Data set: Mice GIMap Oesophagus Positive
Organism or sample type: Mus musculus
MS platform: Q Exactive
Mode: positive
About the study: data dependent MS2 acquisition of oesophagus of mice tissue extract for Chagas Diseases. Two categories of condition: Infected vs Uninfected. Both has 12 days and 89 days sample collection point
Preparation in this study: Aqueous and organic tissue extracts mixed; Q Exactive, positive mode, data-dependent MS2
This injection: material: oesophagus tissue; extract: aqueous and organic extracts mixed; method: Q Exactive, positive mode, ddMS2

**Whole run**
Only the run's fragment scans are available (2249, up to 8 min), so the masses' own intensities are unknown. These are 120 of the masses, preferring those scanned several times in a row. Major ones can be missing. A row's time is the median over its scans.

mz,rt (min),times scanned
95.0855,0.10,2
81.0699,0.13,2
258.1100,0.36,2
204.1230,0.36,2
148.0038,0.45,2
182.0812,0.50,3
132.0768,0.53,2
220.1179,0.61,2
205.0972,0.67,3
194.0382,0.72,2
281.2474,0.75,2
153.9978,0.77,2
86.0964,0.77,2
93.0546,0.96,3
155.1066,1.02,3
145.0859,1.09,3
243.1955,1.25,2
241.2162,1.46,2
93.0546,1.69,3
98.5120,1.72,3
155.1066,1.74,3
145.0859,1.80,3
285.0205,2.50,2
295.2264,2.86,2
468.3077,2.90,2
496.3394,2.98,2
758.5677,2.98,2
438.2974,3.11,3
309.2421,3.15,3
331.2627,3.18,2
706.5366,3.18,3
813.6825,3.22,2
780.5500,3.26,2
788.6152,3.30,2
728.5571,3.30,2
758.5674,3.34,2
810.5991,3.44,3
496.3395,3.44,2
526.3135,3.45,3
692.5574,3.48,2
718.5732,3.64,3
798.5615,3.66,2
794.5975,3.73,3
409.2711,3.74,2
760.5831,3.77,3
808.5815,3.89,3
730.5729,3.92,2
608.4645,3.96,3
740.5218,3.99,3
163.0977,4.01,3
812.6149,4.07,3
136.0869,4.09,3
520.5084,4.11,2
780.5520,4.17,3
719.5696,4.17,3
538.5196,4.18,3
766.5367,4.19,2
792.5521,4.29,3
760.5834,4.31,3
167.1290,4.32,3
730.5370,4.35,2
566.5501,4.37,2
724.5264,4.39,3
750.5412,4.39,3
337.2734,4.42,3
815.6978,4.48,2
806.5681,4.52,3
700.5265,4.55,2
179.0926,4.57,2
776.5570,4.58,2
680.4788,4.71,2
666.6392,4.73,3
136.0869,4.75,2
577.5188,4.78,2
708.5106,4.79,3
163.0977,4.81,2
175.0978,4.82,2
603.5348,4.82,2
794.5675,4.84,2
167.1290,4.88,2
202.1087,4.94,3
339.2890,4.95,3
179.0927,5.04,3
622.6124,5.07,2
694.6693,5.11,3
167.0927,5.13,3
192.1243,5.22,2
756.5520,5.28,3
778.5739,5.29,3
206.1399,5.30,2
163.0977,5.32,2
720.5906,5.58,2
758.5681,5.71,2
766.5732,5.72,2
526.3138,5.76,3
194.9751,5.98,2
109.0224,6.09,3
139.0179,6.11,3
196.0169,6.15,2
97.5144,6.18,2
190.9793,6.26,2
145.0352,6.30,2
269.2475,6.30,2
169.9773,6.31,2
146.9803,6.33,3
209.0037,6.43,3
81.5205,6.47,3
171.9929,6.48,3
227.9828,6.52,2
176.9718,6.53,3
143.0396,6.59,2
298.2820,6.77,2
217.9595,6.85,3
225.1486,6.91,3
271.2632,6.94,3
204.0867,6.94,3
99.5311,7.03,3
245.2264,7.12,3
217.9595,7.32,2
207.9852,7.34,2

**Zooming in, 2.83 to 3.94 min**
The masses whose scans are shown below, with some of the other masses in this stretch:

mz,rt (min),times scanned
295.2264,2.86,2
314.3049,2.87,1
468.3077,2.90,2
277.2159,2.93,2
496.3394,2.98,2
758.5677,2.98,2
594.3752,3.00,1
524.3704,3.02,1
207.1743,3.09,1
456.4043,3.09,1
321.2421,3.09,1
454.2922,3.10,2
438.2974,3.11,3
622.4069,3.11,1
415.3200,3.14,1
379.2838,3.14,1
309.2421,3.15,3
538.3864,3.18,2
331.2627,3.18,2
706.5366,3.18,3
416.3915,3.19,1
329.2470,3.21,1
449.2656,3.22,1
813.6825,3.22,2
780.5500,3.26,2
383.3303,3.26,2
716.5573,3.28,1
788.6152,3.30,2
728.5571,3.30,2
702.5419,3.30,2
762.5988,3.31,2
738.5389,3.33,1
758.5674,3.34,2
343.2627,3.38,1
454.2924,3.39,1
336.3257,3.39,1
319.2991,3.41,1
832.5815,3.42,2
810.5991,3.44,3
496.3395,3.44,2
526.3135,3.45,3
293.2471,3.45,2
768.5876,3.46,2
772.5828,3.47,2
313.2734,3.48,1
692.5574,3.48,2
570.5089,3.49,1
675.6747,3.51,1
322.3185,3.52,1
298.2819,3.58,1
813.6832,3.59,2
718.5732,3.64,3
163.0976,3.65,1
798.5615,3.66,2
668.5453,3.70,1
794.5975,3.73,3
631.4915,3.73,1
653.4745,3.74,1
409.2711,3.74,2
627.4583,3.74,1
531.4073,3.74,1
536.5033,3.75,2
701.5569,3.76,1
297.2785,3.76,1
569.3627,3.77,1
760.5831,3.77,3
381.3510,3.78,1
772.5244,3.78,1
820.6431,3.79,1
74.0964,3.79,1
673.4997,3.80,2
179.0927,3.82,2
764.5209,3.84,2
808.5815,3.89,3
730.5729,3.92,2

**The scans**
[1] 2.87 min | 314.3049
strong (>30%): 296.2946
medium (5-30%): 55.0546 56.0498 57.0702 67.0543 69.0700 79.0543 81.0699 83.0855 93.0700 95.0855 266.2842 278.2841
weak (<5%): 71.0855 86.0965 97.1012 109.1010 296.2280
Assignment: Assigned ions: 296.2946 C19H38NO+, 95.0855 C7H11+, 67.0543 C5H7+, 57.0702 C4H9+, 56.0498 C3H6N+, 55.0546 C4H7+. Probably SPB 19:1;O2, C19H39NO2, as [M+H]+.

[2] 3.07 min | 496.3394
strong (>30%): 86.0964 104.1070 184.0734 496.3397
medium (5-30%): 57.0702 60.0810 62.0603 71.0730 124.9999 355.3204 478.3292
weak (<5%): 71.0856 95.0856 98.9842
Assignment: Composition C24H51NO7P+; not identified further. Class: Glycerophospholipids.

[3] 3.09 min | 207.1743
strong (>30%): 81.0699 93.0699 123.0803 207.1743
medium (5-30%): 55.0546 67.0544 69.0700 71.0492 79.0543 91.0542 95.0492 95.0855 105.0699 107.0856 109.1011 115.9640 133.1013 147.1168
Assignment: Peaks explained: 123.0803 C8H11O+, 95.0855 C7H11+, 93.0699 C7H9+, 81.0699 C6H9+, 79.0543 C6H7+, 67.0544 C5H7+. C14H23O+ fits the precursor's mass; [M+H]+ of C14H22O. Structure not assigned.

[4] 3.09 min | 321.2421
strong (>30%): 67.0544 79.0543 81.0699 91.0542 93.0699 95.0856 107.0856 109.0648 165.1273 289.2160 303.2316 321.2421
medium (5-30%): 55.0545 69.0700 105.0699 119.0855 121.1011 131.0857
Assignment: C20H33O3+; most likely C20H32O3 as [M+H]+. No structure assigned.

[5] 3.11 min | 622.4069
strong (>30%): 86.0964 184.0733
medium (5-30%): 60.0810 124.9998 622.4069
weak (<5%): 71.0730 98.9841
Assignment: C31H61NO9P+; most likely C31H61NO9P as [M]+. No structure assigned. Class: Glycerophospholipids.

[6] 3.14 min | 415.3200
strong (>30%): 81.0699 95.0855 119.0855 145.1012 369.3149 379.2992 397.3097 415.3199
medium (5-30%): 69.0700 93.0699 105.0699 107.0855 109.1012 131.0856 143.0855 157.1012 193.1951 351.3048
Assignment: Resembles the [M+H-H2O]+ spectrum of Calcidiol (C=C1CCC(O)CC1=CC=C1CCCC2(C)C1CCC2C(C)CCCC(C)(C)O, m/z 383.3308); the precursor differs by +O2. That gives C27H43O3+. The scaffold is a hypothesis.

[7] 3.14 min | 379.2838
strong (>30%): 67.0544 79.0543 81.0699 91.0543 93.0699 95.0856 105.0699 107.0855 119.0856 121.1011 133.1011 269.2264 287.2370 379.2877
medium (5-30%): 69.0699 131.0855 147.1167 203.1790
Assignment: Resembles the [M+H]+ spectrum of MG 18:3 (m/z 353.2686); the precursor differs by +C2H2. That gives C23H38O4 ([M+H]+). The scaffold is a hypothesis.

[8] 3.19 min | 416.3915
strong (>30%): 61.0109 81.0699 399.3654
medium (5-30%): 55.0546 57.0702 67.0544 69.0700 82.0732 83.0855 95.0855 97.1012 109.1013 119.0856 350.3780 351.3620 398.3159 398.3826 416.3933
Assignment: C25H54NOS+; most likely C25H53NOS as [M+H]+. No structure assigned.

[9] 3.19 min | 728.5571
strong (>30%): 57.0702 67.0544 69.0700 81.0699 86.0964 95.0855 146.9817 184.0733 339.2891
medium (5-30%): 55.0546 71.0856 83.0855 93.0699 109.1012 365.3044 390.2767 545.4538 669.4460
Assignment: Composition C41H79NO7P+; not identified further.

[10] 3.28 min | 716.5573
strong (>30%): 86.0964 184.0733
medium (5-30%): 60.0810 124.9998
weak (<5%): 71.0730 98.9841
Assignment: Lipid: PC O-32:2 (C40H78NO7P, [M+H]+).

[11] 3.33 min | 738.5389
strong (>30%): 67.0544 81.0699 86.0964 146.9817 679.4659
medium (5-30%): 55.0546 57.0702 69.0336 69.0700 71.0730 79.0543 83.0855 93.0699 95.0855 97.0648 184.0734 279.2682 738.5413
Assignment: Comes out with scan 10, and the two masses fit one molecule, C40H78NO7P, as [M+H]+ there and [M+Na]+ here. The ion is then C40H78NNaO7P+.

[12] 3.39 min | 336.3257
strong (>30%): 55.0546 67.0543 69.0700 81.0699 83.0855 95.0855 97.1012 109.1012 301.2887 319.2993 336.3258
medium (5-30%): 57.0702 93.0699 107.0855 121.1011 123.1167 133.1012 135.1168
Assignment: A weak lead: FA 22:2 amide, C22H41NO, [M+H]+.

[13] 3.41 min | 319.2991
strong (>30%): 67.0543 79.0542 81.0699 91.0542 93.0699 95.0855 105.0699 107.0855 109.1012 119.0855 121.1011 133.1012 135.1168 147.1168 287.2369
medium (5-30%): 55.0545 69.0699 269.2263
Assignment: Appears at about the same time as scan 12, and the two masses fit one molecule, C22H41NO, as [M+H]+ there and [M+H-NH3]+ here. So this ion is probably C22H39O+.

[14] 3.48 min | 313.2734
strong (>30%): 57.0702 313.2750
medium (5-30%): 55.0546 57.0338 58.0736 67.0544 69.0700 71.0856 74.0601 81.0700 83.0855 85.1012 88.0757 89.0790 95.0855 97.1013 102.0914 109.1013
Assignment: Probably MG 16:0, C19H38O4, as [M+H-H2O]+.

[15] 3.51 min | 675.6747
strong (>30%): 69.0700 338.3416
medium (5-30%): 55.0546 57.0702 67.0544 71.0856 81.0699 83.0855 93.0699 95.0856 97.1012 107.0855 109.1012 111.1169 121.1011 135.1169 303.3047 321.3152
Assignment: Probably FA 22:1 amide, C22H43NO, as [2M+H]+. This ion alone may not settle the call.

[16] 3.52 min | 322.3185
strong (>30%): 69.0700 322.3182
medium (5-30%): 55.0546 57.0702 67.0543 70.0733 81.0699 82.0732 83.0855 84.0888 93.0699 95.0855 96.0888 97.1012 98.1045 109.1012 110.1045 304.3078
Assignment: Probably FA 22:1, C22H42O2, as [M+H-H2O]+. What was isolated is the M+1 isotope of that ion.

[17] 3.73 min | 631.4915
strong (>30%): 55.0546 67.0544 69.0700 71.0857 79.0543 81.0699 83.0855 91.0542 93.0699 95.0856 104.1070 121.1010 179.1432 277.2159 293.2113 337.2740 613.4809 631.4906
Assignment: Losses from the precursor: H2O to 613.4809. Low-mass fragments fit 104.1070 C5H14NO+, 95.0856 C7H11+, 93.0699 C7H9+, 81.0699 C6H9+, 67.0544 C5H7+.

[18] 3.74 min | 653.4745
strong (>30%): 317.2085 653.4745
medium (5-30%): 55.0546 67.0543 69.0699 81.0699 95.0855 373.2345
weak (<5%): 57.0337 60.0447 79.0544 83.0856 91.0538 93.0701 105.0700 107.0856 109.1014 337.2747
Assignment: Assigned ions: 317.2085 C18H30NaO3+, 81.0699 C6H9+. Tentative composition C39H66NaO6+.

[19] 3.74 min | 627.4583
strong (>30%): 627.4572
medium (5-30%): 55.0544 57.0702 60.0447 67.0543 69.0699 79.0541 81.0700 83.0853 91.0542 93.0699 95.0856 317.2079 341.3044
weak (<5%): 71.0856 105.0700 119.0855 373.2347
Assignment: Composition C37H64NaO6+; not identified further.

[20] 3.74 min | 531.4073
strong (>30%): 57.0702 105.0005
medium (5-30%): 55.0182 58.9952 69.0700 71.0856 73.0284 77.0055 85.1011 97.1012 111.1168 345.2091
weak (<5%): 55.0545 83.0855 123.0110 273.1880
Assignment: Peaks explained: 105.0005 C3H5O2S+, 73.0284 C3H5O2+, 57.0702 C4H9+. [M+H]+ of C30H58O5S; probably CCCCCCCCCCCCOC(=O)CCSCCC(=O)OCCCCCCC(O)CCCCC or a near isomer. Class: Carboxylic acids and derivatives.

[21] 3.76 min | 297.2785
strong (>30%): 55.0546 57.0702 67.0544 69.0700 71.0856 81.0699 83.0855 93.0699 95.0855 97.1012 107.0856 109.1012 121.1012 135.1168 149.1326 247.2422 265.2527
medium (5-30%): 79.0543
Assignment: Assigned ions: 265.2527 C18H33O+, 247.2422 C18H31+, 69.0700 C5H9+. A weak lead: FA 18:1 methyl ester, C19H36O2, [M+H]+.

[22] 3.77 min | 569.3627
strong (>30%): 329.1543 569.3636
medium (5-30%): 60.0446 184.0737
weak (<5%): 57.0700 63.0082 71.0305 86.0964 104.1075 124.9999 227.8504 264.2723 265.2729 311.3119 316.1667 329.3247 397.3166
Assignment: Elutes with scan 20, and together they fit one molecule, C30H58O5S, as [M+H]+ there and [M+K]+ here. [M+K]+ of C30H58O5S; probably CCCCCCCCCCCCOC(=O)CCSCCC(=O)OCCCCCCC(O)CCCCC or a near isomer. This ion alone may not settle the call.

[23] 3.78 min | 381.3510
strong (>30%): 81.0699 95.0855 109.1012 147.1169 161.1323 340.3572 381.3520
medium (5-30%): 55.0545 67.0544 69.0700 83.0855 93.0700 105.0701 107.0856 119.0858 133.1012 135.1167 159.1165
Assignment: Assigned product ions: 147.1169 C11H15+, 109.1012 C8H13+, 95.0855 C7H11+, 81.0699 C6H9+. Composition C28H45+; not identified further.

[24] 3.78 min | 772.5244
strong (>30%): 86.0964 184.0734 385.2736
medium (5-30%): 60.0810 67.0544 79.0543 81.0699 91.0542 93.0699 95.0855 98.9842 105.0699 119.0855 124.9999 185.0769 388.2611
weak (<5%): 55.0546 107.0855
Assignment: Tentative composition C45H75NO7P+. This ion alone may not settle the call.

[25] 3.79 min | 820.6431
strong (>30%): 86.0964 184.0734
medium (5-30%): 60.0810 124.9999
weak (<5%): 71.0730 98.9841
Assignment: Low-mass fragments fit 86.0964 C5H12N+, 60.0810 C3H10N+.

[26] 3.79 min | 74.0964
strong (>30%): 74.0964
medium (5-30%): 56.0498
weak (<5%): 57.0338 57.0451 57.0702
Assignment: Tentative composition C4H12N+. May be an in-source fragment.

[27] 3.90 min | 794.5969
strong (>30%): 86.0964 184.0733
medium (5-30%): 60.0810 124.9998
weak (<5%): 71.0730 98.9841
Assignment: Low-mass fragments fit 86.0964 C5H12N+, 60.0810 C3H10N+.

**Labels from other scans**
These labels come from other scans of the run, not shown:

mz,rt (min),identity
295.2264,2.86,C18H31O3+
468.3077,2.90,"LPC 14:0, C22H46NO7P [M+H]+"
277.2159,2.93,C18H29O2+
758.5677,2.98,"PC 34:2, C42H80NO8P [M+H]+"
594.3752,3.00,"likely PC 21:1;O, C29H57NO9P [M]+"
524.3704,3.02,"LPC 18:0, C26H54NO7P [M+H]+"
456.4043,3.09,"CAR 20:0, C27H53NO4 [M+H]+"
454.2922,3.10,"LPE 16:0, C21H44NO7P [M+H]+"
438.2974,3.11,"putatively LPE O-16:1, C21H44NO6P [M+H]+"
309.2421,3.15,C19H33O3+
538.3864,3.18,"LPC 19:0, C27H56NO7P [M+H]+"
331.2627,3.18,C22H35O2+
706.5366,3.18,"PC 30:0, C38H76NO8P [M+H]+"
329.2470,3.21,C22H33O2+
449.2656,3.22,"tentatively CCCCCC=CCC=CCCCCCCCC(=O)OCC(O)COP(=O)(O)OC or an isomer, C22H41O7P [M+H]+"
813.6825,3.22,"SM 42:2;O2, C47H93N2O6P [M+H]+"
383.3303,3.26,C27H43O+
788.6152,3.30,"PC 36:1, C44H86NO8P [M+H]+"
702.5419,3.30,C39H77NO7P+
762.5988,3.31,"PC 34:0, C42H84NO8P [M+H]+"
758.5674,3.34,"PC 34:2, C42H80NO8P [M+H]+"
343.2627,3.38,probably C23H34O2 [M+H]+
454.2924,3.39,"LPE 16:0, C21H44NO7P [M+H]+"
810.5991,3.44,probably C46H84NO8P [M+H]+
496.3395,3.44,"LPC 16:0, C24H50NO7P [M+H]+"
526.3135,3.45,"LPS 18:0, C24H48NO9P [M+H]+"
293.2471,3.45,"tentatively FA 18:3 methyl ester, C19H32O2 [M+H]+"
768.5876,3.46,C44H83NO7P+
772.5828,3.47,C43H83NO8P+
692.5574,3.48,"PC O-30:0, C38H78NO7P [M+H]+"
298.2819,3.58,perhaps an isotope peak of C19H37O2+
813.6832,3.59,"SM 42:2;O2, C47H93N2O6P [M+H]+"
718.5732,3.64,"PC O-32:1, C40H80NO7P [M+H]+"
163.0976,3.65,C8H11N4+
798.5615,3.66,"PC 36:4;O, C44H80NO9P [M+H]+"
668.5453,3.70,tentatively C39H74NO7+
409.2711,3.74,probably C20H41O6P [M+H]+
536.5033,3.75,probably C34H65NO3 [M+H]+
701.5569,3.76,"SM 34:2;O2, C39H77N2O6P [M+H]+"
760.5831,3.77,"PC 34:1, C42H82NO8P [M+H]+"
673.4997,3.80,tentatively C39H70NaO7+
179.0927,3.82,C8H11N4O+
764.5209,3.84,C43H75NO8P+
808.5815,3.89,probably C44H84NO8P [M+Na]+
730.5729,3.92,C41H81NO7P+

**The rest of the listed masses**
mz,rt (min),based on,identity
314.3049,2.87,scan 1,"likely SPB 19:1;O2, C19H39NO2 [M+H]+"
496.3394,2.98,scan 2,C24H51NO7P+
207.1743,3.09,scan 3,probably C14H22O [M+H]+
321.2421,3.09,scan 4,probably C20H32O3 [M+H]+
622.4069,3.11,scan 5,probably C31H61NO9P [M]+
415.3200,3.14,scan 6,C27H43O3+
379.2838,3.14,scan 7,probably C23H38O4 [M+H]+
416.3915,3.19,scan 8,probably C25H53NOS [M+H]+
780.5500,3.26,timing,probably [M+Na]+ of the molecule that gives 758.5674 (PC 34:2)
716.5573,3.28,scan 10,"PC O-32:2, C40H78NO7P [M+H]+"
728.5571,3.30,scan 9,C41H79NO7P+
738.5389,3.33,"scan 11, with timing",probably [M+Na]+ of the molecule that gives 716.5573 (PC O-32:2)
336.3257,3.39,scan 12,"tentatively FA 22:2 amide, C22H41NO [M+H]+, usually a lab contaminant"
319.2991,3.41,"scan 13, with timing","probably [M+H-NH3]+ of the molecule that gives 336.3257 (tentatively FA 22:2 amide), usually a lab contaminant"
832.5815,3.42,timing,probably [M+Na]+ of the molecule that gives 810.5991 (C46H84NO8P)
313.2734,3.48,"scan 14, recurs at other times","likely MG 16:0, C19H38O4 [M+H-H2O]+ (perhaps background, or a peak's tail)"
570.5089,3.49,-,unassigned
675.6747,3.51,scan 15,"likely FA 22:1 amide, C22H43NO [2M+H]+, usually a lab contaminant"
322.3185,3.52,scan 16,perhaps an isotope peak of C22H41O+
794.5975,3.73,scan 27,unassigned
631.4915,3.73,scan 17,unassigned
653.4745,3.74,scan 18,tentatively C39H66NaO6+
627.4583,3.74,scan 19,C37H64NaO6+
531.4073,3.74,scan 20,"likely CCCCCCCCCCCCOC(=O)CCSCCC(=O)OCCCCCCC(O)CCCCC or an isomer, C30H58O5S [M+H]+, usually a lab contaminant"
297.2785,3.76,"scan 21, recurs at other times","tentatively FA 18:1 methyl ester, C19H36O2 [M+H]+ (perhaps background, or a peak's tail)"
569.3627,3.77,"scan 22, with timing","probably [M+K]+ of the molecule that gives 531.4073 (likely CCCCCCCCCCCCOC(=O)CCSCCC(=O)OCCCCCCC(O)CCCCC or an isomer), usually a lab contaminant"
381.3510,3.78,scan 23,C28H45+
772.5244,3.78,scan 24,tentatively C45H75NO7P+
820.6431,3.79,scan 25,unassigned
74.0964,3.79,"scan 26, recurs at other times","tentatively C4H12N+ (perhaps background, or a peak's tail)"

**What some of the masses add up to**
- At 3.28 min, 2 masses probably come from one molecule, PC O-32:2 (C40H78NO7P): 716.5573 [M+H]+ and 738.5389 [M+Na]+.
- At 3.34 min, 2 masses probably come from one molecule, PC 34:2 (C42H80NO8P): 758.5674 [M+H]+ and 780.5500 [M+Na]+.
- At 3.39 min, 2 masses probably come from one molecule, tentatively FA 22:2 amide (C22H41NO), usually a lab contaminant: 336.3257 [M+H]+ and 319.2991 [M+H-NH3]+.
- At 3.44 min, 2 masses probably come from one molecule, C46H84NO8P: 810.5991 [M+H]+ and 832.5815 [M+Na]+.
- At 3.74 min, 2 masses probably come from one molecule, likely CCCCCCCCCCCCOC(=O)CCSCCC(=O)OCCCCCCC(O)CCCCC or an isomer (C30H58O5S), usually a lab contaminant: 531.4073 [M+H]+ and 569.3627 [M+K]+.